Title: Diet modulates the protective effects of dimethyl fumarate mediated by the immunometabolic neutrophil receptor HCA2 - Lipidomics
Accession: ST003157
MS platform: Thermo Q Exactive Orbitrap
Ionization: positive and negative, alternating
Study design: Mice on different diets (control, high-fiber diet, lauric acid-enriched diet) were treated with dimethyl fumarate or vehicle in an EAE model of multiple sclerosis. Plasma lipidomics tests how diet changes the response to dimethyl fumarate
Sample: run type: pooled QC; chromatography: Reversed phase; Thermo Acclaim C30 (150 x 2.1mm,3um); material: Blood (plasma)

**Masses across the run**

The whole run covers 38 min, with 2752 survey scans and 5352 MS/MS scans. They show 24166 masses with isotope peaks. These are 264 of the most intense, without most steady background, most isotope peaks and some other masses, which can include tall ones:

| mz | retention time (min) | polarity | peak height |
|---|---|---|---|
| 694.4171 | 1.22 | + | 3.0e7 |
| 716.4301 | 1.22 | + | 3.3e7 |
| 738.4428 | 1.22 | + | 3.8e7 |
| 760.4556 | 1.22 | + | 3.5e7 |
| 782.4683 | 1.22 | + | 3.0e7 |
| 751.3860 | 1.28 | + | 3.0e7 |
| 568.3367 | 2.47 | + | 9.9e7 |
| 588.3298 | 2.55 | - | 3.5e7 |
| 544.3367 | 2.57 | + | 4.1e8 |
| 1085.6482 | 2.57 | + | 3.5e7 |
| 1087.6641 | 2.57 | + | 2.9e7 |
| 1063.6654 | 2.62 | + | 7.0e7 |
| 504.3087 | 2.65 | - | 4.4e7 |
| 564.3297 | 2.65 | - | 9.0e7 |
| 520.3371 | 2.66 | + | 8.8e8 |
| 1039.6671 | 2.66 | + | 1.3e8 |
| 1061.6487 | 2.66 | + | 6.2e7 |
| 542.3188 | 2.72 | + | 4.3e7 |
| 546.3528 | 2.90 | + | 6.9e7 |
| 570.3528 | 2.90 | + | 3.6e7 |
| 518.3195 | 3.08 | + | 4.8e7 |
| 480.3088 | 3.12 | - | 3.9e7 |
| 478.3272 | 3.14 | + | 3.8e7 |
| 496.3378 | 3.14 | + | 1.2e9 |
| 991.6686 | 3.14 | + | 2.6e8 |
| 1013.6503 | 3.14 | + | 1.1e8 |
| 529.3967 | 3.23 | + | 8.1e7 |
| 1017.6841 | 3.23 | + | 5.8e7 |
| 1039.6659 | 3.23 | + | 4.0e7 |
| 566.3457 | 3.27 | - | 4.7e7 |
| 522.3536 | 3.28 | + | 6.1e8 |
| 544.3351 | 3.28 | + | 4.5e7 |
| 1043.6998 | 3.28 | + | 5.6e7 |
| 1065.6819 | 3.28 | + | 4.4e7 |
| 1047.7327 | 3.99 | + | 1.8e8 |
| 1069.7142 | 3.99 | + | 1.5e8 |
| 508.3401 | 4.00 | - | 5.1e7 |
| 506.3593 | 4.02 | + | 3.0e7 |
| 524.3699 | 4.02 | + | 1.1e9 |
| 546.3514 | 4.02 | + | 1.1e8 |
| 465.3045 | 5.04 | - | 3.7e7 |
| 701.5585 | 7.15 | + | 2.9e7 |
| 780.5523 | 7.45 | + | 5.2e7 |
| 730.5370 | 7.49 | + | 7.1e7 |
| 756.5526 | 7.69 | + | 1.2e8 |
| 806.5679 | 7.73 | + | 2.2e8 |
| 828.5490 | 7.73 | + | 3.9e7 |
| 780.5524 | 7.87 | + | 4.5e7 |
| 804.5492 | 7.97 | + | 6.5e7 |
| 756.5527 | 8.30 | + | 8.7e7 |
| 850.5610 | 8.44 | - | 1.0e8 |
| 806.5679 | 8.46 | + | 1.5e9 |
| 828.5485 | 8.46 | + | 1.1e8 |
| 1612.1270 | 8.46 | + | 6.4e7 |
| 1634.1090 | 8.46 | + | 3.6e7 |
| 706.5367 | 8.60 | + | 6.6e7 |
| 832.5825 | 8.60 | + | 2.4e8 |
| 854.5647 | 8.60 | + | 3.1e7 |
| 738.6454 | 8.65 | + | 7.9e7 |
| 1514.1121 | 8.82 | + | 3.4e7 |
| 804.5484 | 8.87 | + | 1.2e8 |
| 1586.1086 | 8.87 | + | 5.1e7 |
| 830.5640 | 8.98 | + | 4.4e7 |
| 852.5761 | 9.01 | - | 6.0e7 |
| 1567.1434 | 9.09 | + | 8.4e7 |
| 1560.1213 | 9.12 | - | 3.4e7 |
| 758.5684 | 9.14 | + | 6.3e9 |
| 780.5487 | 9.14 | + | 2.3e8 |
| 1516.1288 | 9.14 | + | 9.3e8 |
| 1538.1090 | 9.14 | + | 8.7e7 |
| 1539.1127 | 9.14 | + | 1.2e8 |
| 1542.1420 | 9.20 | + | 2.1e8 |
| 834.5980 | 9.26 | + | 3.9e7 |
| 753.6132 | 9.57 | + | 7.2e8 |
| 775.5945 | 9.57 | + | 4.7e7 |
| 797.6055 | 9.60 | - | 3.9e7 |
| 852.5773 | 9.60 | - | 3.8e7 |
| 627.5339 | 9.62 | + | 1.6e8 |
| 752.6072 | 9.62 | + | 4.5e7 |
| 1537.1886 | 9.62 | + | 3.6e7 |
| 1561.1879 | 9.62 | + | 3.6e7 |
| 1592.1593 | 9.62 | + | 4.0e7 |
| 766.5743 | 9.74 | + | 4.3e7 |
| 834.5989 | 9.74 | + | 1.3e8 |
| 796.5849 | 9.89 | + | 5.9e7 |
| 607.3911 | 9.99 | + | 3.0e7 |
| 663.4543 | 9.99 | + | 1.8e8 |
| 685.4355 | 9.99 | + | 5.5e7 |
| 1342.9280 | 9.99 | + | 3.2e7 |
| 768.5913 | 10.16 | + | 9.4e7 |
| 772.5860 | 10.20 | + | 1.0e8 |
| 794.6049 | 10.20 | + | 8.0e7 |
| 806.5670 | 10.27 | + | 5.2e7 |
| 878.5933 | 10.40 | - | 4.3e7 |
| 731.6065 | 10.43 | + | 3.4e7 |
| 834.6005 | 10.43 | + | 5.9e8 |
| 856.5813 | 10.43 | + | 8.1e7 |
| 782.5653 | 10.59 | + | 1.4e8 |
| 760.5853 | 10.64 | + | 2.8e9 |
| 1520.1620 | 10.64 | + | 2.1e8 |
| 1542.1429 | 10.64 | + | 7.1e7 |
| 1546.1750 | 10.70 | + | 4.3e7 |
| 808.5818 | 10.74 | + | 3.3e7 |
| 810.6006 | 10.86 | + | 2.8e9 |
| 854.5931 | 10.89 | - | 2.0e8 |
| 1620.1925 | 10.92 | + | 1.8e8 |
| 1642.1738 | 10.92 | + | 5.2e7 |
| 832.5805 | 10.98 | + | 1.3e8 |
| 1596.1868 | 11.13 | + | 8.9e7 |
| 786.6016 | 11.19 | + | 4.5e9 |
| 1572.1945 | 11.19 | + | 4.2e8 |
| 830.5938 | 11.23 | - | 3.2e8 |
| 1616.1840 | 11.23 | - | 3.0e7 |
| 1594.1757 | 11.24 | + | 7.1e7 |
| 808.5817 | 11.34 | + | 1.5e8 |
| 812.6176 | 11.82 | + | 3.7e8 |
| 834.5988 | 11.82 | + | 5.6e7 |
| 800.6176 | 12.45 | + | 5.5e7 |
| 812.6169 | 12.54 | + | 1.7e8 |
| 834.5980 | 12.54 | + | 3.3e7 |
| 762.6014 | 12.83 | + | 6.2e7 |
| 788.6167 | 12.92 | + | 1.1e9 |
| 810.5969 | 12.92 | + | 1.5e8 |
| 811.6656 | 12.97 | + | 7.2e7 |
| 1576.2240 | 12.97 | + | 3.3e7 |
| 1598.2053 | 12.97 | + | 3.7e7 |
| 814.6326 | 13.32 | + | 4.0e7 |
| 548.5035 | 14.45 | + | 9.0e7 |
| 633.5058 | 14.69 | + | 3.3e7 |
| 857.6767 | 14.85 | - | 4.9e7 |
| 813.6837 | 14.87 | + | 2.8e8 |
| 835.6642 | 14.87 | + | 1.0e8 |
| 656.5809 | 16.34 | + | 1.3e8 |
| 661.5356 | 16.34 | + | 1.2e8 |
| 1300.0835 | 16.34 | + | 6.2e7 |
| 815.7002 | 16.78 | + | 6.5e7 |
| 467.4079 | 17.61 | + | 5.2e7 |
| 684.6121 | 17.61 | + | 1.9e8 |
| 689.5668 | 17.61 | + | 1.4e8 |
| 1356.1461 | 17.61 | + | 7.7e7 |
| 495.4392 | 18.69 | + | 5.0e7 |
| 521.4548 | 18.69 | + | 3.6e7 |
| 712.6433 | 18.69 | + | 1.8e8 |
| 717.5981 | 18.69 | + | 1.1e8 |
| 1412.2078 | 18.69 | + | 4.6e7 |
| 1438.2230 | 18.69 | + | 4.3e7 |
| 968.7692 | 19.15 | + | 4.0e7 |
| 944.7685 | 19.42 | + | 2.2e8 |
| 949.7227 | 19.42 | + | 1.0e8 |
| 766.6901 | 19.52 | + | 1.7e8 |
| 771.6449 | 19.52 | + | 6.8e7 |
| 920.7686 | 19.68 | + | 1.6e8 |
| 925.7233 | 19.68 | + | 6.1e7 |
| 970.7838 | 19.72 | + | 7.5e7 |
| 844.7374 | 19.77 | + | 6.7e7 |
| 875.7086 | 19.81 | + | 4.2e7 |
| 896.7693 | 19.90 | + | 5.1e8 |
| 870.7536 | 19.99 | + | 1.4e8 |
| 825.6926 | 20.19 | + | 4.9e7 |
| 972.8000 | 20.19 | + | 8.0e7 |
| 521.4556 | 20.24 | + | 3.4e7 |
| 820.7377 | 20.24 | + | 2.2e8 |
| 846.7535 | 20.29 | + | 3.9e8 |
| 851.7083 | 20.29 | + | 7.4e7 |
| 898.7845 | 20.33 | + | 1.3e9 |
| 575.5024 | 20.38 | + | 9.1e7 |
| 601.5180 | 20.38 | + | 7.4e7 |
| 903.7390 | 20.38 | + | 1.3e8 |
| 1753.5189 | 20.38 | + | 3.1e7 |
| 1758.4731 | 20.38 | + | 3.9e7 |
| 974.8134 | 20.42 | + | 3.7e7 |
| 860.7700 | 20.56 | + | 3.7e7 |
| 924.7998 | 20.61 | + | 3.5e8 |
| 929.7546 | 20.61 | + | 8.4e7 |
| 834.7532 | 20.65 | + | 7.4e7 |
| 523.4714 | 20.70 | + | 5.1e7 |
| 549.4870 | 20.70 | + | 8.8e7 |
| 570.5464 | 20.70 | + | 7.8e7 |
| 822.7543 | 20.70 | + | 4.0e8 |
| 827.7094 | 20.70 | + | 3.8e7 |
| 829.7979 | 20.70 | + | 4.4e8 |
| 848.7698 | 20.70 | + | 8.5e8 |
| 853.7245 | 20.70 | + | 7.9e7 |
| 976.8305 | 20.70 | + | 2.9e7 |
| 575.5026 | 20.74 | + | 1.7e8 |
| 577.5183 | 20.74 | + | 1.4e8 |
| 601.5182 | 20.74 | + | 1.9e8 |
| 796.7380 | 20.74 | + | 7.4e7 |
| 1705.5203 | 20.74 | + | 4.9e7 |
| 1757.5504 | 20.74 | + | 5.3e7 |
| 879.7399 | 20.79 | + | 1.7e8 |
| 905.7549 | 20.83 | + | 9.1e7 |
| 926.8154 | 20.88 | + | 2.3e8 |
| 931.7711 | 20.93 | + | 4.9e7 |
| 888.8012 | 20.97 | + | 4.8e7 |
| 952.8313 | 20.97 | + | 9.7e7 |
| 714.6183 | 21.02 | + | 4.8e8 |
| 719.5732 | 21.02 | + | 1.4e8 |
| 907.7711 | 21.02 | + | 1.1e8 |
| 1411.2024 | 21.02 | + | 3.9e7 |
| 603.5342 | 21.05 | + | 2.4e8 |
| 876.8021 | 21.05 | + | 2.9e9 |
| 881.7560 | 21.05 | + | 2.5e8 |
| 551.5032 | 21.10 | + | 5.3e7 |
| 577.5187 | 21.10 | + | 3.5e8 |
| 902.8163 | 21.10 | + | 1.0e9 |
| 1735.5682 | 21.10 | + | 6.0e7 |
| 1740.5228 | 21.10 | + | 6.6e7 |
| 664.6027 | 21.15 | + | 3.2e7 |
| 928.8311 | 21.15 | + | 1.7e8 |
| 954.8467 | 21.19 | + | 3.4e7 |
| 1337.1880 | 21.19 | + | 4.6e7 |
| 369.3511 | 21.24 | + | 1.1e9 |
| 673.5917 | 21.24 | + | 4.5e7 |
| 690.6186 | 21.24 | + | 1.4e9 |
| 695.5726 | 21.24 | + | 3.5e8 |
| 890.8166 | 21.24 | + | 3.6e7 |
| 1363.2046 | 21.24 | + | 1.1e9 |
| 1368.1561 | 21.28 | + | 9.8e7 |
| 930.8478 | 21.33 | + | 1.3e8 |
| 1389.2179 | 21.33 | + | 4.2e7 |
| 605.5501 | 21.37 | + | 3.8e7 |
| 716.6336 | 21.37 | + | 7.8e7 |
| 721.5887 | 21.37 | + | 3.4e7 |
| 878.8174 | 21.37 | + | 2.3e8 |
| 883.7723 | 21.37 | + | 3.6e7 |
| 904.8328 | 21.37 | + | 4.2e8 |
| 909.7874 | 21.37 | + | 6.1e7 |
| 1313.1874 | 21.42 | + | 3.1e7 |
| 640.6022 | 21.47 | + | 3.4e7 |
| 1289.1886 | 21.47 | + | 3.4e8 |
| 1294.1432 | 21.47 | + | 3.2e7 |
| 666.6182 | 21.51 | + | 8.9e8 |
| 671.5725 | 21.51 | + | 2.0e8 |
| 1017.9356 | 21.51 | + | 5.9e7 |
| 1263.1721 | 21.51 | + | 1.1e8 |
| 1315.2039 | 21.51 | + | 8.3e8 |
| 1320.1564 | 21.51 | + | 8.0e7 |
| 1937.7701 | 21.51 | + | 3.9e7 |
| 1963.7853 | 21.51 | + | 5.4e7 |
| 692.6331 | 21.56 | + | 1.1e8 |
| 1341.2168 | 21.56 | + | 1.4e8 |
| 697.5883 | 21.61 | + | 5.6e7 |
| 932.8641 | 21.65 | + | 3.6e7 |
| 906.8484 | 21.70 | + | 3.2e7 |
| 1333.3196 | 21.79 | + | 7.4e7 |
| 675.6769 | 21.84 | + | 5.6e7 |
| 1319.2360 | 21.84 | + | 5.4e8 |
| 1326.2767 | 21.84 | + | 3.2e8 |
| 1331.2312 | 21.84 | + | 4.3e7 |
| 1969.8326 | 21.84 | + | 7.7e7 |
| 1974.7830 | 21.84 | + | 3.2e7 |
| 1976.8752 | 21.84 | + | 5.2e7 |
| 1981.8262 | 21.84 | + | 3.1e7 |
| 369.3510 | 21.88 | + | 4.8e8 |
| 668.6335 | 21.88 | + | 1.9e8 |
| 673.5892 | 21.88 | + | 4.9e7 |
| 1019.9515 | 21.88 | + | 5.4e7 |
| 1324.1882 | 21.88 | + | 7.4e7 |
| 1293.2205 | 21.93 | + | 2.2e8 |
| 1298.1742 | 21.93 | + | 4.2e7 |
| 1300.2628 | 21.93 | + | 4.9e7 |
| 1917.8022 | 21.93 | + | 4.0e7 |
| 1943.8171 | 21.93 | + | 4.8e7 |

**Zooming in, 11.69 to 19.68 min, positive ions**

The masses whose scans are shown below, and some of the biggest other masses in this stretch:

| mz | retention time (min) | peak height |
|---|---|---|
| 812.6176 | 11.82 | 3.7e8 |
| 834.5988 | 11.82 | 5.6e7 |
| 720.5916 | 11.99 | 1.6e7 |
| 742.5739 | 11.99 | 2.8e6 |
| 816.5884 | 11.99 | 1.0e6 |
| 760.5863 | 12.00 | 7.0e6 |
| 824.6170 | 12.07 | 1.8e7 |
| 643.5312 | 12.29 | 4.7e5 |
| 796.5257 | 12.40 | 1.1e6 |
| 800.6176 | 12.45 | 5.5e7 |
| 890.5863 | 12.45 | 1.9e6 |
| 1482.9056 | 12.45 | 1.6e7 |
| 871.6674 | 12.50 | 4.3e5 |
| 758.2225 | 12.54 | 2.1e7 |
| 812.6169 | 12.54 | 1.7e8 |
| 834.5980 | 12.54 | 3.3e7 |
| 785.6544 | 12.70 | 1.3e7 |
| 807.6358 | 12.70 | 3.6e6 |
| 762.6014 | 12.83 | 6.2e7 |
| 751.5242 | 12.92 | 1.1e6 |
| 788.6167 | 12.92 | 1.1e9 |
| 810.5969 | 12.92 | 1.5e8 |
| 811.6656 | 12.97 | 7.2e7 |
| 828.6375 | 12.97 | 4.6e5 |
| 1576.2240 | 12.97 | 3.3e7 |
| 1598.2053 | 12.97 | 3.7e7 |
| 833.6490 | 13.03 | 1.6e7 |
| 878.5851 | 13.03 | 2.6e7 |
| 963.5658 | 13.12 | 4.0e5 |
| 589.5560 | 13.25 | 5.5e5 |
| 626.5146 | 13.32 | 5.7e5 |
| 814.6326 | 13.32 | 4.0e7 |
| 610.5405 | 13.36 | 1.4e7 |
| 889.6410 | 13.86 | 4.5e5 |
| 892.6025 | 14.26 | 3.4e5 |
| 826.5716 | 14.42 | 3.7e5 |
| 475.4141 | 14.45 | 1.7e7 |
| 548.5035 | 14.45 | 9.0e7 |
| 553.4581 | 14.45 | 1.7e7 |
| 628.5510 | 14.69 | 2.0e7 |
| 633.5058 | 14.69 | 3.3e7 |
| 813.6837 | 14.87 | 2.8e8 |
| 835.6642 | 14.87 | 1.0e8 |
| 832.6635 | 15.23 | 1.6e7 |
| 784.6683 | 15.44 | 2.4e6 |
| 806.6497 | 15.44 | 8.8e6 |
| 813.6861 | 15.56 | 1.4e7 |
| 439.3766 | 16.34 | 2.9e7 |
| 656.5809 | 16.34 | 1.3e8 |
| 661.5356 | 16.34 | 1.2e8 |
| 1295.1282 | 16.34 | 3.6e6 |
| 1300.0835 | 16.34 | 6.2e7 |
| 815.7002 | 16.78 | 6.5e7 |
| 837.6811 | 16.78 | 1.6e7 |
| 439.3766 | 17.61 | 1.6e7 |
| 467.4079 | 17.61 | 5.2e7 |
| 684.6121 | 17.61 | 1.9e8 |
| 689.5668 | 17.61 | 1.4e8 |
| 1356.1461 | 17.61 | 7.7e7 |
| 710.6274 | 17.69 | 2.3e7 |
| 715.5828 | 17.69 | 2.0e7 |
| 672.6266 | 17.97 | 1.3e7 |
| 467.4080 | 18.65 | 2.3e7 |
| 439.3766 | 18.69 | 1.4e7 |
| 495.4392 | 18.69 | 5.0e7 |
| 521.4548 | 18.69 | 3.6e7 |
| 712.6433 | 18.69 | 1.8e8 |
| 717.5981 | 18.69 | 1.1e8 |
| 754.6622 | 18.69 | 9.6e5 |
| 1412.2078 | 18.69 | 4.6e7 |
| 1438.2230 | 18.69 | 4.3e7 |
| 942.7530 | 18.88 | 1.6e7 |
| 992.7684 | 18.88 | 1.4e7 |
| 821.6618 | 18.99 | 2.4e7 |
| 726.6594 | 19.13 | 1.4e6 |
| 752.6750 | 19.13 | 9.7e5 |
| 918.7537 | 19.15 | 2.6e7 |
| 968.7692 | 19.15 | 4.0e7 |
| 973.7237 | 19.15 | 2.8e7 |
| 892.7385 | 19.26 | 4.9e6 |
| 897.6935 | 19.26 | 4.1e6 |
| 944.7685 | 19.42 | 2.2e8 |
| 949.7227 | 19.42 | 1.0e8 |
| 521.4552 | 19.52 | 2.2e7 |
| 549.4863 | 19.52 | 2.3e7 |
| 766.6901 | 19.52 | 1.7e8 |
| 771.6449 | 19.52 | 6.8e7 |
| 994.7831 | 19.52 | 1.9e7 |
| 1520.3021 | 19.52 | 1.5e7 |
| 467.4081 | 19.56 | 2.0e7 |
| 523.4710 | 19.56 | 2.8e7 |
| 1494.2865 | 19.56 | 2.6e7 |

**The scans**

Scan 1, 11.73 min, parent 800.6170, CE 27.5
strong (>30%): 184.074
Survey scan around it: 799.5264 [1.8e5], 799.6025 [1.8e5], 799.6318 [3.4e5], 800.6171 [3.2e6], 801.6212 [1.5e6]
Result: Composition C45H87NO8P+; not identified further. Confidence 1.00. Likely class: Glycerophospholipids.
Assigned peaks:
  184.074: C5H15NO4P+

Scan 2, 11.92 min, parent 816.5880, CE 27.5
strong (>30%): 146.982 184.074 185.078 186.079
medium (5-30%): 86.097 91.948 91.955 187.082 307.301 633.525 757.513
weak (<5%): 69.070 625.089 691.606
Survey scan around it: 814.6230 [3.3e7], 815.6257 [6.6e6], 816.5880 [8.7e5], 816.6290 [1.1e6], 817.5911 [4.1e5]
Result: Ion formula probably C46H84NNaO7P+. Confidence 0.57. Likely class: Glycerophospholipids. The spectrum may be mixed.
Assigned peaks:
  86.097: C5H12N+
  146.982: C2H5NaO4P+
  307.301: C21H39O+
  757.513: C43H75NaO7P+

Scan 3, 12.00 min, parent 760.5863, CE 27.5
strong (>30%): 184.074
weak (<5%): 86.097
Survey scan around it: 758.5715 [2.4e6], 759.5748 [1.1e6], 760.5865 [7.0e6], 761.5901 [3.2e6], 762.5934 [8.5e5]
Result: Likely formula C42H82NO8P ([M+H]+, ion C42H83NO8P+). Confidence 0.90. Likely class: Glycerophospholipids.
Assigned peaks:
  184.074: C5H15NO4P+

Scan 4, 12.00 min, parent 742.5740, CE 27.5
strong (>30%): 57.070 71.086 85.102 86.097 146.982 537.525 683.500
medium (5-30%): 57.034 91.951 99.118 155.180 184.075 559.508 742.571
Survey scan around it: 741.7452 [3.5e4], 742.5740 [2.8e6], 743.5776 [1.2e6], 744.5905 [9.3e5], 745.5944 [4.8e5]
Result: Likely formula C40H82NO7P ([M+Na]+, ion C40H82NNaO7P+). Confidence 0.86. Likely class: Glycerophospholipids.
Assigned peaks:
  57.034: C3H5O+
  57.070: C4H9+
  71.086: C5H11+
  85.102: C6H13+
  86.097: C5H12N+
  99.118: C7H15+
  146.982: C2H5NaO4P+
  155.180: C11H23+
  537.525: C35H69O3+
  683.500: C37H73NaO7P+
  742.571: C40H82NNaO7P+ (precursor)

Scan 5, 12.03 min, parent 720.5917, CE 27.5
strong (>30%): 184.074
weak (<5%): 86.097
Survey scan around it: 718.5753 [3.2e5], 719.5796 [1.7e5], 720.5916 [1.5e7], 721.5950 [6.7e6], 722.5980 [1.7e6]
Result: Appears at about the same time as scan 4, and the two masses fit one molecule, C40H82NO7P, as [M+Na]+ there and [M+H]+ here. The ion is then C40H83NO7P+.
Assigned peaks:
  184.074: C5H15NO4P+

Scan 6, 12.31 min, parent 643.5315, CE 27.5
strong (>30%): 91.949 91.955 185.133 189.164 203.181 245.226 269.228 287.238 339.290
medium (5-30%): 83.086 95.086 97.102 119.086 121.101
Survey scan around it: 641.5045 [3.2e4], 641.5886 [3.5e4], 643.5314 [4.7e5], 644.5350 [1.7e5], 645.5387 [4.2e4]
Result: Likely formula C41H70O5 ([M+H]+, ion C41H71O5+). Confidence 0.92. Likely class: Glycerolipids.
Assigned peaks:
  83.086: C6H11+
  95.086: C7H11+
  97.102: C7H13+
  119.086: C9H11+
  121.101: C9H13+
  185.133: C14H17+
  189.164: C14H21+
  203.181: C15H23+
  245.226: C18H29+
  269.228: C20H29+
  287.238: C20H31O+
  339.290: C21H39O3+

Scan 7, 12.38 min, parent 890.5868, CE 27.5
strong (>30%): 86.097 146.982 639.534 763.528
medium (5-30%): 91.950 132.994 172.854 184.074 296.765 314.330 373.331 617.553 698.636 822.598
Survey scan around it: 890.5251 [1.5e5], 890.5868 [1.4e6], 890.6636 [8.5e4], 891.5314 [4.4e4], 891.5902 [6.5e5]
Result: Fragments with one fitting formula: 86.097 C5H12N+.

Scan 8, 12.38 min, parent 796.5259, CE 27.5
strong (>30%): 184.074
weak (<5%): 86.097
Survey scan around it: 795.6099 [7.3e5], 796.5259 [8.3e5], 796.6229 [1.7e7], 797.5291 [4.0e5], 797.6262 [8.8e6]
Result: Likely the lipid PC 34:2 (C42H80NO8P, [M+K]+). Another ion of the same compound would help confirm this. Confidence 0.87. The spectrum may be mixed.
Assigned peaks:
  86.097: C5H12N+

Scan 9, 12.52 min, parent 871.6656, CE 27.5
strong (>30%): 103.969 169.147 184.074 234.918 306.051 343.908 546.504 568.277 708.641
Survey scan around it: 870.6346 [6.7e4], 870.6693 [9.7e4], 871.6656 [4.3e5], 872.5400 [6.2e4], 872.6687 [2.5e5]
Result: Tentatively the lipid SM 47:8;O2 (C52H91N2O6P, [M+H]+). This scan alone may not settle the call. Confidence 0.67.
Assigned peaks:
  184.074: C5H15NO4P+

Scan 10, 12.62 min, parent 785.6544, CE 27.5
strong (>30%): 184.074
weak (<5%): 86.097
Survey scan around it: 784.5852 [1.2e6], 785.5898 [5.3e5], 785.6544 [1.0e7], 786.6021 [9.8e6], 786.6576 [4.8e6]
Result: Likely formula C45H89N2O6P ([M+H]+, ion C45H90N2O6P+). Confidence 0.72. Likely class: Sphingolipids.
Assigned peaks:
  184.074: C5H15NO4P+

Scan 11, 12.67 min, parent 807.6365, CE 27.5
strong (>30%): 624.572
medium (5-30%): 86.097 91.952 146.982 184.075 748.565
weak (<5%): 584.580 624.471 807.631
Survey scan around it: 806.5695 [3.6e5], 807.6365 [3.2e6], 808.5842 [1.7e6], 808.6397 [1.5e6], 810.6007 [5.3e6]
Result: Comes out with scan 10, and the two masses fit one molecule, C45H89N2O6P, as [M+H]+ there and [M+Na]+ here. [M+Na]+ of SM 40:2;O2, C45H89N2O6P. Confidence 0.92.
Assigned peaks:
  86.097: C5H12N+
  146.982: C2H5NaO4P+
  748.565: C42H80NNaO6P+
  807.631: C45H89N2NaO6P+ (precursor)

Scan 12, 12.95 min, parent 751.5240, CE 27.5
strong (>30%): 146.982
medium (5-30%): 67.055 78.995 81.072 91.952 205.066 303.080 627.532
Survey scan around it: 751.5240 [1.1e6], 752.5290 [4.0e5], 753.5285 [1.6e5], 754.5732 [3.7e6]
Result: Candidate ion formulas, none certain: C41H77NaO8P+ 0.49. Fragments with one fitting formula: 67.055 C5H7+.

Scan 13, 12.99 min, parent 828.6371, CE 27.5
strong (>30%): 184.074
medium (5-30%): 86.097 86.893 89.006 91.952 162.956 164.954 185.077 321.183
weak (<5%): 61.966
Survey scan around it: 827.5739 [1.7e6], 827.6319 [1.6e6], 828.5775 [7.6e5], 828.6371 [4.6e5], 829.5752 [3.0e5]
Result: Ion formula probably C47H89NO8P+. The spectrum may be mixed.

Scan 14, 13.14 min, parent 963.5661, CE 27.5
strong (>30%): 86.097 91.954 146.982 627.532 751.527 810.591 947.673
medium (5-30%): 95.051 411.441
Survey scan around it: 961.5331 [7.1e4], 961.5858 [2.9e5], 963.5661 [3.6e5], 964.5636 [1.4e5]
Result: Fragments with one fitting formula: 95.051 C6H7O+, 86.097 C5H12N+.

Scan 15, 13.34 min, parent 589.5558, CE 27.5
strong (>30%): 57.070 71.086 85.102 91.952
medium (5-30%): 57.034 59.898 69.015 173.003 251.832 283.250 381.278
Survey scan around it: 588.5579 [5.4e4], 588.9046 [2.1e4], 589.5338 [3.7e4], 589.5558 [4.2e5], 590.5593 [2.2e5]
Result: Fragments with one fitting formula: 85.102 C6H13+, 71.086 C5H11+, 57.070 C4H9+, 57.034 C3H5O+.

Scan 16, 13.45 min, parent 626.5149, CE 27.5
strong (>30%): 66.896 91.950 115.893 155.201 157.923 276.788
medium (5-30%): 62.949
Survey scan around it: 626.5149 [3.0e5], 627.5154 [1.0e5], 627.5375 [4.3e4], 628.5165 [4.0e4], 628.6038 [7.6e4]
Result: Likely inorganic or metal-containing ion. Confidence 0.65.

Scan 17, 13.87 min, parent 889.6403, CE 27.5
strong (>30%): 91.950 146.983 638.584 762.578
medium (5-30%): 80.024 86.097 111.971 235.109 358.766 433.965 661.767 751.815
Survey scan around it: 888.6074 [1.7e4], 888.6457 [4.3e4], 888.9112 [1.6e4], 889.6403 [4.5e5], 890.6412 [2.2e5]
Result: Fragments with one fitting formula: 86.097 C5H12N+, 80.024 C3H2N3+.

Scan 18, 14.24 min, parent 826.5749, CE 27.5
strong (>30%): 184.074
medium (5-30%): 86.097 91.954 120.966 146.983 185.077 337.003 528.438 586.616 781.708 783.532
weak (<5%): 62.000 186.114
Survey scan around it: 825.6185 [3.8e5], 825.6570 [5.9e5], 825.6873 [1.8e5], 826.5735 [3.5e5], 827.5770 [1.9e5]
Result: Tentatively the lipid PC 36:1 (C44H86NO8P, [M+K]+). Another ion of the same compound would help confirm this. Confidence 0.66. The spectrum may be mixed.
Assigned peaks:
  86.097: C5H12N+
  186.114: C9H16NO3+
  783.532: C42H81KO8P+

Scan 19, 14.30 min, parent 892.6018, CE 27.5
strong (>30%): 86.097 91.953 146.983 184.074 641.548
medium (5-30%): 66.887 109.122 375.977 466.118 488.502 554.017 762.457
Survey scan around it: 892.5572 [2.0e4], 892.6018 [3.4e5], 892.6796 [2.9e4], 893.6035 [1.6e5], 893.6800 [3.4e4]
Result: Ion formula probably C48H88NNaO10P+. Another ion of the same compound would help confirm this. Confidence 0.56.
Assigned peaks:
  86.097: C5H12N+
  146.983: C2H5NaO4P+

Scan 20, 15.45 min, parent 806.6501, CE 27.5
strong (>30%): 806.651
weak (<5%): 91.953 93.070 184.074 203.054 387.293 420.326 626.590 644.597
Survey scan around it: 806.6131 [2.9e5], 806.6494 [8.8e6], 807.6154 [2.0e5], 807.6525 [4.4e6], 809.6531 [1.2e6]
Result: Neutral losses: C6H10O5 to 644.597, C6H12O6 to 626.590. Fragments with one fitting formula: 93.070 C7H9+.

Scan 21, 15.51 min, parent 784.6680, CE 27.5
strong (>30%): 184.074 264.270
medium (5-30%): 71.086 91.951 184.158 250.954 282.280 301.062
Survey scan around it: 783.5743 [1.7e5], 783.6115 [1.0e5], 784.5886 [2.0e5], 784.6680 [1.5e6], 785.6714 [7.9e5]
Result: [M+H]+ of HexCer 18:1;O2/22:0, C46H89NO8 (rule-based lipid annotation). Double-bond positions are not determined.
Assigned peaks:
  71.086: C5H11+
  264.270: C18H34N+
  282.280: C18H36NO+

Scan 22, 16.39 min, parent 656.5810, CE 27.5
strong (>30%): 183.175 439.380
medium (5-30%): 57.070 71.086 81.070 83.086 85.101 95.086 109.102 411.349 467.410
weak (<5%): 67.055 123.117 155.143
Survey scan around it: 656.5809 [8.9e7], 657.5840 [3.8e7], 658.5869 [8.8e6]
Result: [M+NH4]+ of TG 36:0, C39H74O6 (rule-based lipid annotation). Only the total of carbons and double bonds is known.
Assigned peaks:
  57.070: C4H9+
  67.055: C5H7+
  71.086: C5H11+
  81.070: C6H9+
  83.086: C6H11+
  85.101: C6H13+
  95.086: C7H11+
  109.102: C8H13+
  123.117: C9H15+
  155.143: C10H19O+
  183.175: C12H23O+
  411.349: C25H47O4+
  439.380: C27H51O4+
  467.410: C29H55O4+

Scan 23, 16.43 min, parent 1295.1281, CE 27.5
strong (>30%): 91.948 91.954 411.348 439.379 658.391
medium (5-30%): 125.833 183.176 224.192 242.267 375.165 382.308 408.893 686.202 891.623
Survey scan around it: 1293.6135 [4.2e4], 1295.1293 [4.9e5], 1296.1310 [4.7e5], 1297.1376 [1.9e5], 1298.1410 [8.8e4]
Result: Comes out with scan 22, and together they fit one molecule, C39H74O6, as [M+NH4]+ there and [2M+NH4]+ here. That would make the ion C78H152NO12+.

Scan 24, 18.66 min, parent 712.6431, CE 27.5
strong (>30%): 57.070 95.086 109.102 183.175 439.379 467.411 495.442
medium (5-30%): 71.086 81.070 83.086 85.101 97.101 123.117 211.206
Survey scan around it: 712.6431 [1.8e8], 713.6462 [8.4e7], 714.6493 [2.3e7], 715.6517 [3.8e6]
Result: triacylglycerol; TG 40:0; C43H82O6; [M+NH4]+. Sum composition; the individual chains are not resolved.
Assigned peaks:
  57.070: C4H9+
  71.086: C5H11+
  81.070: C6H9+
  83.086: C6H11+
  85.101: C6H13+
  95.086: C7H11+
  97.101: C7H13+
  109.102: C8H13+
  123.117: C9H15+
  183.175: C12H23O+
  211.206: C14H27O+
  439.379: C27H51O4+
  467.411: C29H55O4+
  495.442: C31H59O4+

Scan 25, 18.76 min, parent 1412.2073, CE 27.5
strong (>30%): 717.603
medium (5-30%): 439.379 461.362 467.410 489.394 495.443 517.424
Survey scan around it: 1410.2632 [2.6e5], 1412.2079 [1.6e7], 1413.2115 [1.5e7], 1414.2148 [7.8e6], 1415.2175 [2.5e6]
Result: Appears at about the same time as scan 24, and the two masses fit one molecule, C43H82O6, as [M+NH4]+ there and [2M+Na]+ here. So this ion is probably C86H164NaO12+.

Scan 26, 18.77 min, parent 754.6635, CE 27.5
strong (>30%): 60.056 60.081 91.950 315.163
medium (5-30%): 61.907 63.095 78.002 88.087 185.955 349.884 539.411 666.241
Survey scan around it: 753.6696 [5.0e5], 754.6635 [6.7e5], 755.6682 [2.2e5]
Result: Fragments with one fitting formula: 88.087 C3H10N3+, 60.081 C3H10N+.

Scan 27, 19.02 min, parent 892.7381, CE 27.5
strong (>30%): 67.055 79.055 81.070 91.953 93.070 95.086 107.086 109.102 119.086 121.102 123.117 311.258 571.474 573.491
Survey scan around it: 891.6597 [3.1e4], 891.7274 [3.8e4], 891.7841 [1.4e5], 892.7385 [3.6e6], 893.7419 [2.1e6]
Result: Likely formula C57H94O6 ([M+NH4]+, ion C57H98NO6+). Confidence 0.95. Likely class: Glycerolipids.
Assigned peaks:
  67.055: C5H7+
  79.055: C6H7+
  81.070: C6H9+
  93.070: C7H9+
  95.086: C7H11+
  107.086: C8H11+
  109.102: C8H13+
  119.086: C9H11+
  121.102: C9H13+
  123.117: C9H15+
  311.258: C19H35O3+
  571.474: C37H63O4+
  573.491: C37H65O4+

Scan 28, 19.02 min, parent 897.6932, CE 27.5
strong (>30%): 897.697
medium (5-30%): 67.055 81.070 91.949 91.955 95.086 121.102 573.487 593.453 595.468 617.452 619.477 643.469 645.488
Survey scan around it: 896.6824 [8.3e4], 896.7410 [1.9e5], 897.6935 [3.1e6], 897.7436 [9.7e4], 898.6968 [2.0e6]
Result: Comes out with scan 27, and together they fit one molecule, C57H94O6, as [M+NH4]+ there and [M+Na]+ here. So this ion is probably C57H94NaO6+.
Assigned peaks:
  67.055: C5H7+
  81.070: C6H9+
  95.086: C7H11+
  121.102: C9H13+
  593.453: C37H62NaO4+
  595.468: C37H64NaO4+
  617.452: C39H62NaO4+
  619.477: C41H63O4+
  643.469: C41H64NaO4+
  897.697: C57H94NaO6+ (precursor)

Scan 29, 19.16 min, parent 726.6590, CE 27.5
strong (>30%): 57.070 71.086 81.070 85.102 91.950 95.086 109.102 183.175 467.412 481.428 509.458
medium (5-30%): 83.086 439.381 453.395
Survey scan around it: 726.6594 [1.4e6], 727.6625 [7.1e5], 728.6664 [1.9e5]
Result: Level 3: TG 41:0 | C44H84O6 | [M+NH4]+. Sum composition; the individual chains are not resolved.
Assigned peaks:
  57.070: C4H9+
  71.086: C5H11+
  81.070: C6H9+
  83.086: C6H11+
  85.102: C6H13+
  95.086: C7H11+
  109.102: C8H13+
  183.175: C12H23O+
  439.381: C27H51O4+
  453.395: C28H53O4+
  467.412: C29H55O4+
  481.428: C30H57O4+
  509.458: C32H61O4+

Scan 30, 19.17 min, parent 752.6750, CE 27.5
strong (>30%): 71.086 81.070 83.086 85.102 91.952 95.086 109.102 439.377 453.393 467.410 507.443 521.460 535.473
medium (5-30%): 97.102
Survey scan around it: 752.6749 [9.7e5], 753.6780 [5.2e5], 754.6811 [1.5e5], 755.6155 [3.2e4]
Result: Level 3: TG 43:1 | C46H86O6 | [M+NH4]+.
Assigned peaks:
  71.086: C5H11+
  81.070: C6H9+
  83.086: C6H11+
  85.102: C6H13+
  95.086: C7H11+
  97.102: C7H13+
  109.102: C8H13+
  439.377: C27H51O4+
  453.393: C28H53O4+
  467.410: C29H55O4+
  507.443: C32H59O4+
  521.460: C33H61O4+
  535.473: C34H63O4+

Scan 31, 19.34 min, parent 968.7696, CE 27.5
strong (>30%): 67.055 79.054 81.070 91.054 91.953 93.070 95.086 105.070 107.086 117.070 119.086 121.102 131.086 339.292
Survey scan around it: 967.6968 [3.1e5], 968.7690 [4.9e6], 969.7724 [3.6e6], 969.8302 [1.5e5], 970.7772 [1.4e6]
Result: Likely formula C63H98O6 ([M+NH4]+, ion C63H102NO6+). Confidence 0.99. Likely class: Glycerolipids.
Assigned peaks:
  67.055: C5H7+
  79.054: C6H7+
  81.070: C6H9+
  91.054: C7H7+
  93.070: C7H9+
  95.086: C7H11+
  105.070: C8H9+
  107.086: C8H11+
  117.070: C9H9+
  119.086: C9H11+
  121.102: C9H13+
  131.086: C10H11+
  339.292: C21H39O3+

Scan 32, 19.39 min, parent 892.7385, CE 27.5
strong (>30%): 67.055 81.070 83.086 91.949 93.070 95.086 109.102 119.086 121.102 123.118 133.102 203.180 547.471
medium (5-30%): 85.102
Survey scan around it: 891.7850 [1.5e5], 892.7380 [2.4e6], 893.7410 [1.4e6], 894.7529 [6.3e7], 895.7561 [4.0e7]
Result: Likely formula C57H94O6 ([M+NH4]+, ion C57H98NO6+). Confidence 0.92. Likely class: Glycerolipids.
Assigned peaks:
  67.055: C5H7+
  81.070: C6H9+
  83.086: C6H11+
  85.102: C6H13+
  93.070: C7H9+
  95.086: C7H11+
  109.102: C8H13+
  119.086: C9H11+
  121.102: C9H13+
  123.118: C9H15+
  133.102: C10H13+
  203.180: C15H23+
  547.471: C35H63O4+

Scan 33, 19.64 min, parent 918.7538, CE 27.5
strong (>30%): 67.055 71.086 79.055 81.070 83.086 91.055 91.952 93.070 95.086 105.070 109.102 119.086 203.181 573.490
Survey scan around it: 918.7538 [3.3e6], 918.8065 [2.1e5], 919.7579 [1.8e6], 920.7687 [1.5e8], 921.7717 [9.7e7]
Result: Likely formula C59H96O6 ([M+NH4]+, ion C59H100NO6+). Confidence 0.99. Likely class: Glycerolipids.
Assigned peaks:
  67.055: C5H7+
  71.086: C5H11+
  79.055: C6H7+
  81.070: C6H9+
  83.086: C6H11+
  91.055: C7H7+
  93.070: C7H9+
  95.086: C7H11+
  105.070: C8H9+
  109.102: C8H13+
  119.086: C9H11+
  203.181: C15H23+
  573.490: C37H65O4+

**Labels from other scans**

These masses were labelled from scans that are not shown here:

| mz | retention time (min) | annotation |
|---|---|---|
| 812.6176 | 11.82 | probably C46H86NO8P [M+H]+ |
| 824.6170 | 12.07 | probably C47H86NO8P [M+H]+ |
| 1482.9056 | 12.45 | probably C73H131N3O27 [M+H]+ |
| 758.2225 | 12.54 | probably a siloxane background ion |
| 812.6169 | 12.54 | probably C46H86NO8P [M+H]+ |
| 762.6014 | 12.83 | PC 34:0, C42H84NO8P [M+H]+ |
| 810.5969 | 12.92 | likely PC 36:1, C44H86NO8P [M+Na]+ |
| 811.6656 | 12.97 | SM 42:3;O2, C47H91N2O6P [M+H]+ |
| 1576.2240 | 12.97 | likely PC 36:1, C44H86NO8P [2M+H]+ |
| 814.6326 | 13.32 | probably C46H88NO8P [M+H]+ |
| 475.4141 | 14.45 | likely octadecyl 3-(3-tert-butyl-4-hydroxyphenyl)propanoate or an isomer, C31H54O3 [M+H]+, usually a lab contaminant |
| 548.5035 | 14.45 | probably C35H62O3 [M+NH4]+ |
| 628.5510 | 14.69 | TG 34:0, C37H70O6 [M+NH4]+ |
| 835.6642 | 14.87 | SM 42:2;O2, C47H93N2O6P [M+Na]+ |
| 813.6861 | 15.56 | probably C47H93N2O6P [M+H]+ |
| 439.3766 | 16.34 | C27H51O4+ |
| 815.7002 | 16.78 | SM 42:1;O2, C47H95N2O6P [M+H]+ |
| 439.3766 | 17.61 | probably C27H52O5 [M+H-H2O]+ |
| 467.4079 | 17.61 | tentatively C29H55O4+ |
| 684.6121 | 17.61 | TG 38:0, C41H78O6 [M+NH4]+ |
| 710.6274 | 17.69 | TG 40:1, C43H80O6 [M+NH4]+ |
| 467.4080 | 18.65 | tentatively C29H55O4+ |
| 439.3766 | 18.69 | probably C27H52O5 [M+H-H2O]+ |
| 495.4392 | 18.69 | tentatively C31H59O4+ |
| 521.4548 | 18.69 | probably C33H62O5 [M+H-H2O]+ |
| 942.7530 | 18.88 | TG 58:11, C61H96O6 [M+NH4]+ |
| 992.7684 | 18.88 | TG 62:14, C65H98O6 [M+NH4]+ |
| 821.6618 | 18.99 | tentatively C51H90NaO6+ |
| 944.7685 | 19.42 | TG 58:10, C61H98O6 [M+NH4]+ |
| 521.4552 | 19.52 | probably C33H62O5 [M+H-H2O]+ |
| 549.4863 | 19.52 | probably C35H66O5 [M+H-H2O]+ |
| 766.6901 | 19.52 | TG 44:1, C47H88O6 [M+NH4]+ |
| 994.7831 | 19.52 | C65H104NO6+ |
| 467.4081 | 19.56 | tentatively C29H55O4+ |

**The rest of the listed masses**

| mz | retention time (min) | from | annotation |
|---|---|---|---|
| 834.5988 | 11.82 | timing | probably [M+Na]+ of the molecule that gives 812.6176 (C46H86NO8P) |
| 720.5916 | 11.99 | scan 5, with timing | probably [M+H]+ of the molecule that gives 742.5739 (C40H82NO7P) |
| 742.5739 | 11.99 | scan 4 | probably C40H82NO7P [M+Na]+ |
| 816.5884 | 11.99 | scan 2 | tentatively C46H84NNaO7P+ (the spectrum may be mixed) |
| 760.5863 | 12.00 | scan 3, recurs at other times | probably C42H82NO8P [M+H]+ (perhaps background, or a peak's tail) |
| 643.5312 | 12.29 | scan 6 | probably C41H70O5 [M+H]+ |
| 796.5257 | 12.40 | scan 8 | likely PC 34:2, C42H80NO8P [M+K]+ (the spectrum may be mixed) |
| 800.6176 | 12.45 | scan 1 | C45H87NO8P+ |
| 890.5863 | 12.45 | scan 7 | not assigned |
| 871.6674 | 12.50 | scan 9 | tentatively SM 47:8;O2, C52H91N2O6P [M+H]+ |
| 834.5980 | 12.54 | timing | probably [M+Na]+ of the molecule that gives 812.6169 (C46H86NO8P) |
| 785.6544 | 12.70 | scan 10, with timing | probably [M+H]+ of the molecule that gives 807.6358 (SM 40:2;O2) |
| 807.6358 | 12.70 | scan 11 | SM 40:2;O2, C45H89N2O6P [M+Na]+ |
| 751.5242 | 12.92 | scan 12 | not assigned |
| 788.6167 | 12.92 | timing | probably [M+H]+ of the molecule that gives 810.5969 (likely PC 36:1) |
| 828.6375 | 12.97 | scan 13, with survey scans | probably an isotope peak of 826.6304 |
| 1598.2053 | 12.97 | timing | probably [2M+Na]+ of the molecule that gives 810.5969 (likely PC 36:1) |
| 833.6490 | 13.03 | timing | probably [M+Na]+ of the molecule that gives 811.6656 (SM 42:3;O2) |
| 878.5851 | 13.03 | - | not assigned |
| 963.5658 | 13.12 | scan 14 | not assigned |
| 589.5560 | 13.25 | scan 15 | not assigned |
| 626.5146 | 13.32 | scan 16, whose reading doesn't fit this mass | not assigned |
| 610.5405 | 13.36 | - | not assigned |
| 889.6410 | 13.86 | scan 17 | not assigned |
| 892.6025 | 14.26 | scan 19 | tentatively C48H88NNaO10P+ |
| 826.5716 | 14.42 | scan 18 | tentatively PC 36:1, C44H86NO8P [M+K]+ (the spectrum may be mixed) |
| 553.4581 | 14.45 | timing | probably [M+Na]+ of the molecule that gives 548.5035 (C35H62O3) |
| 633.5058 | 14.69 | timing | probably [M+Na]+ of the molecule that gives 628.5510 (TG 34:0) |
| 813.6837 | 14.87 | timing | probably [M+H]+ of the molecule that gives 835.6642 (SM 42:2;O2) |
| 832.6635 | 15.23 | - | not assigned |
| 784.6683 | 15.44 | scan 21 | HexCer 18:1;O2/22:0, C46H89NO8 [M+H]+ |
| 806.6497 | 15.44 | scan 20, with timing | probably [M+Na]+ of the molecule that gives 784.6683 (HexCer 18:1;O2/22:0) |
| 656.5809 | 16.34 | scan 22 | TG 36:0, C39H74O6 [M+NH4]+ |
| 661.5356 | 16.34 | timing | probably [M+Na]+ of the molecule that gives 656.5809 (TG 36:0) |
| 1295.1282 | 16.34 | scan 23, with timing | probably [2M+NH4]+ of the molecule that gives 656.5809 (TG 36:0) |
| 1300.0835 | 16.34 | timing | probably [2M+Na]+ of the molecule that gives 656.5809 (TG 36:0) |
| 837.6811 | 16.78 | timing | probably [M+Na]+ of the molecule that gives 815.7002 (SM 42:1;O2) |
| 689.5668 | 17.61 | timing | probably [M+Na]+ of the molecule that gives 684.6121 (TG 38:0) |
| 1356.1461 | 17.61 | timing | probably [2M+Na]+ of the molecule that gives 684.6121 (TG 38:0) |
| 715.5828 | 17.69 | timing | probably [M+Na]+ of the molecule that gives 710.6274 (TG 40:1) |
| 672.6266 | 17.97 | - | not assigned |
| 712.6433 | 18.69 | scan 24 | TG 40:0, C43H82O6 [M+NH4]+ |
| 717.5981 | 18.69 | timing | probably [M+Na]+ of the molecule that gives 712.6433 (TG 40:0) |
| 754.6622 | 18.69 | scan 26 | not assigned |
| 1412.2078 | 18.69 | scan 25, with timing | probably [2M+Na]+ of the molecule that gives 712.6433 (TG 40:0) |
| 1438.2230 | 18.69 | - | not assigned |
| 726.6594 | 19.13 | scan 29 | TG 41:0, C44H84O6 [M+NH4]+ |
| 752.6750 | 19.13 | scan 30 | TG 43:1, C46H86O6 [M+NH4]+ |
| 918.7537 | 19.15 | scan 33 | probably C59H96O6 [M+NH4]+ |
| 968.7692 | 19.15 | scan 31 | probably C63H98O6 [M+NH4]+ |
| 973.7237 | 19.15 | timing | probably [M+Na]+ of the molecule that gives 968.7692 (C63H98O6) |
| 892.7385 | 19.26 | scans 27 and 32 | probably C57H94O6 [M+NH4]+ |
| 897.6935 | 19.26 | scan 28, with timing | probably [M+Na]+ of the molecule that gives 892.7385 (C57H94O6) |
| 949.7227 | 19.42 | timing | probably [M+Na]+ of the molecule that gives 944.7685 (TG 58:10) |
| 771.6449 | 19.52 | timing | probably [M+Na]+ of the molecule that gives 766.6901 (TG 44:1) |
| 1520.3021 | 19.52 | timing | probably [2M+Na]+ of the molecule that gives 766.6901 (TG 44:1) |
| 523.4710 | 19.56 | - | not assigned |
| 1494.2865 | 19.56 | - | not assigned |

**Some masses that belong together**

- At 11.82 min, 2 masses probably come from one molecule, C46H86NO8P: 812.6176 [M+H]+ and 834.5988 [M+Na]+.
- At 11.99 min, 2 masses probably come from one molecule, C40H82NO7P: 742.5739 [M+Na]+ and 720.5916 [M+H]+.
- At 12.54 min, 2 masses probably come from one molecule, C46H86NO8P: 812.6169 [M+H]+ and 834.5980 [M+Na]+.
- At 12.70 min, 2 masses probably come from one molecule, SM 40:2;O2 (C45H89N2O6P): 807.6358 [M+Na]+ and 785.6544 [M+H]+.
- At 12.92 min, 3 masses probably come from one molecule, likely PC 36:1 (C44H86NO8P): 810.5969 [M+Na]+, 788.6167 [M+H]+ and 1598.2053 [2M+Na]+.
- At 12.97 min, 2 masses probably come from one molecule, SM 42:3;O2 (C47H91N2O6P): 811.6656 [M+H]+ and 833.6490 [M+Na]+.
- At 14.45 min, 2 masses probably come from one molecule, C35H62O3: 548.5035 [M+NH4]+ and 553.4581 [M+Na]+.
- At 14.69 min, 2 masses probably come from one molecule, TG 34:0 (C37H70O6): 628.5510 [M+NH4]+ and 633.5058 [M+Na]+.
- At 14.87 min, 2 masses probably come from one molecule, SM 42:2;O2 (C47H93N2O6P): 835.6642 [M+Na]+ and 813.6837 [M+H]+.
- At 15.44 min, 2 masses probably come from one molecule, HexCer 18:1;O2/22:0 (C46H89NO8): 784.6683 [M+H]+ and 806.6497 [M+Na]+.
- At 16.34 min, 4 masses probably come from one molecule, TG 36:0 (C39H74O6): 656.5809 [M+NH4]+, 661.5356 [M+Na]+, 1300.0835 [2M+Na]+ and 1295.1282 [2M+NH4]+.
- At 16.78 min, 2 masses probably come from one molecule, SM 42:1;O2 (C47H95N2O6P): 815.7002 [M+H]+ and 837.6811 [M+Na]+.
- At 17.61 min, 3 masses probably come from one molecule, TG 38:0 (C41H78O6): 684.6121 [M+NH4]+, 689.5668 [M+Na]+ and 1356.1461 [2M+Na]+.
- At 17.69 min, 2 masses probably come from one molecule, TG 40:1 (C43H80O6): 710.6274 [M+NH4]+ and 715.5828 [M+Na]+.
- At 18.69 min, 3 masses probably come from one molecule, TG 40:0 (C43H82O6): 712.6433 [M+NH4]+, 717.5981 [M+Na]+ and 1412.2078 [2M+Na]+.
- At 19.15 min, 2 masses probably come from one molecule, C63H98O6: 968.7692 [M+NH4]+ and 973.7237 [M+Na]+.
- At 19.26 min, 2 masses probably come from one molecule, C57H94O6: 892.7385 [M+NH4]+ and 897.6935 [M+Na]+.
- At 19.42 min, 2 masses probably come from one molecule, TG 58:10 (C61H98O6): 944.7685 [M+NH4]+ and 949.7227 [M+Na]+.
- At 19.52 min, 3 masses probably come from one molecule, TG 44:1 (C47H88O6): 766.6901 [M+NH4]+, 771.6449 [M+Na]+ and 1520.3021 [2M+Na]+.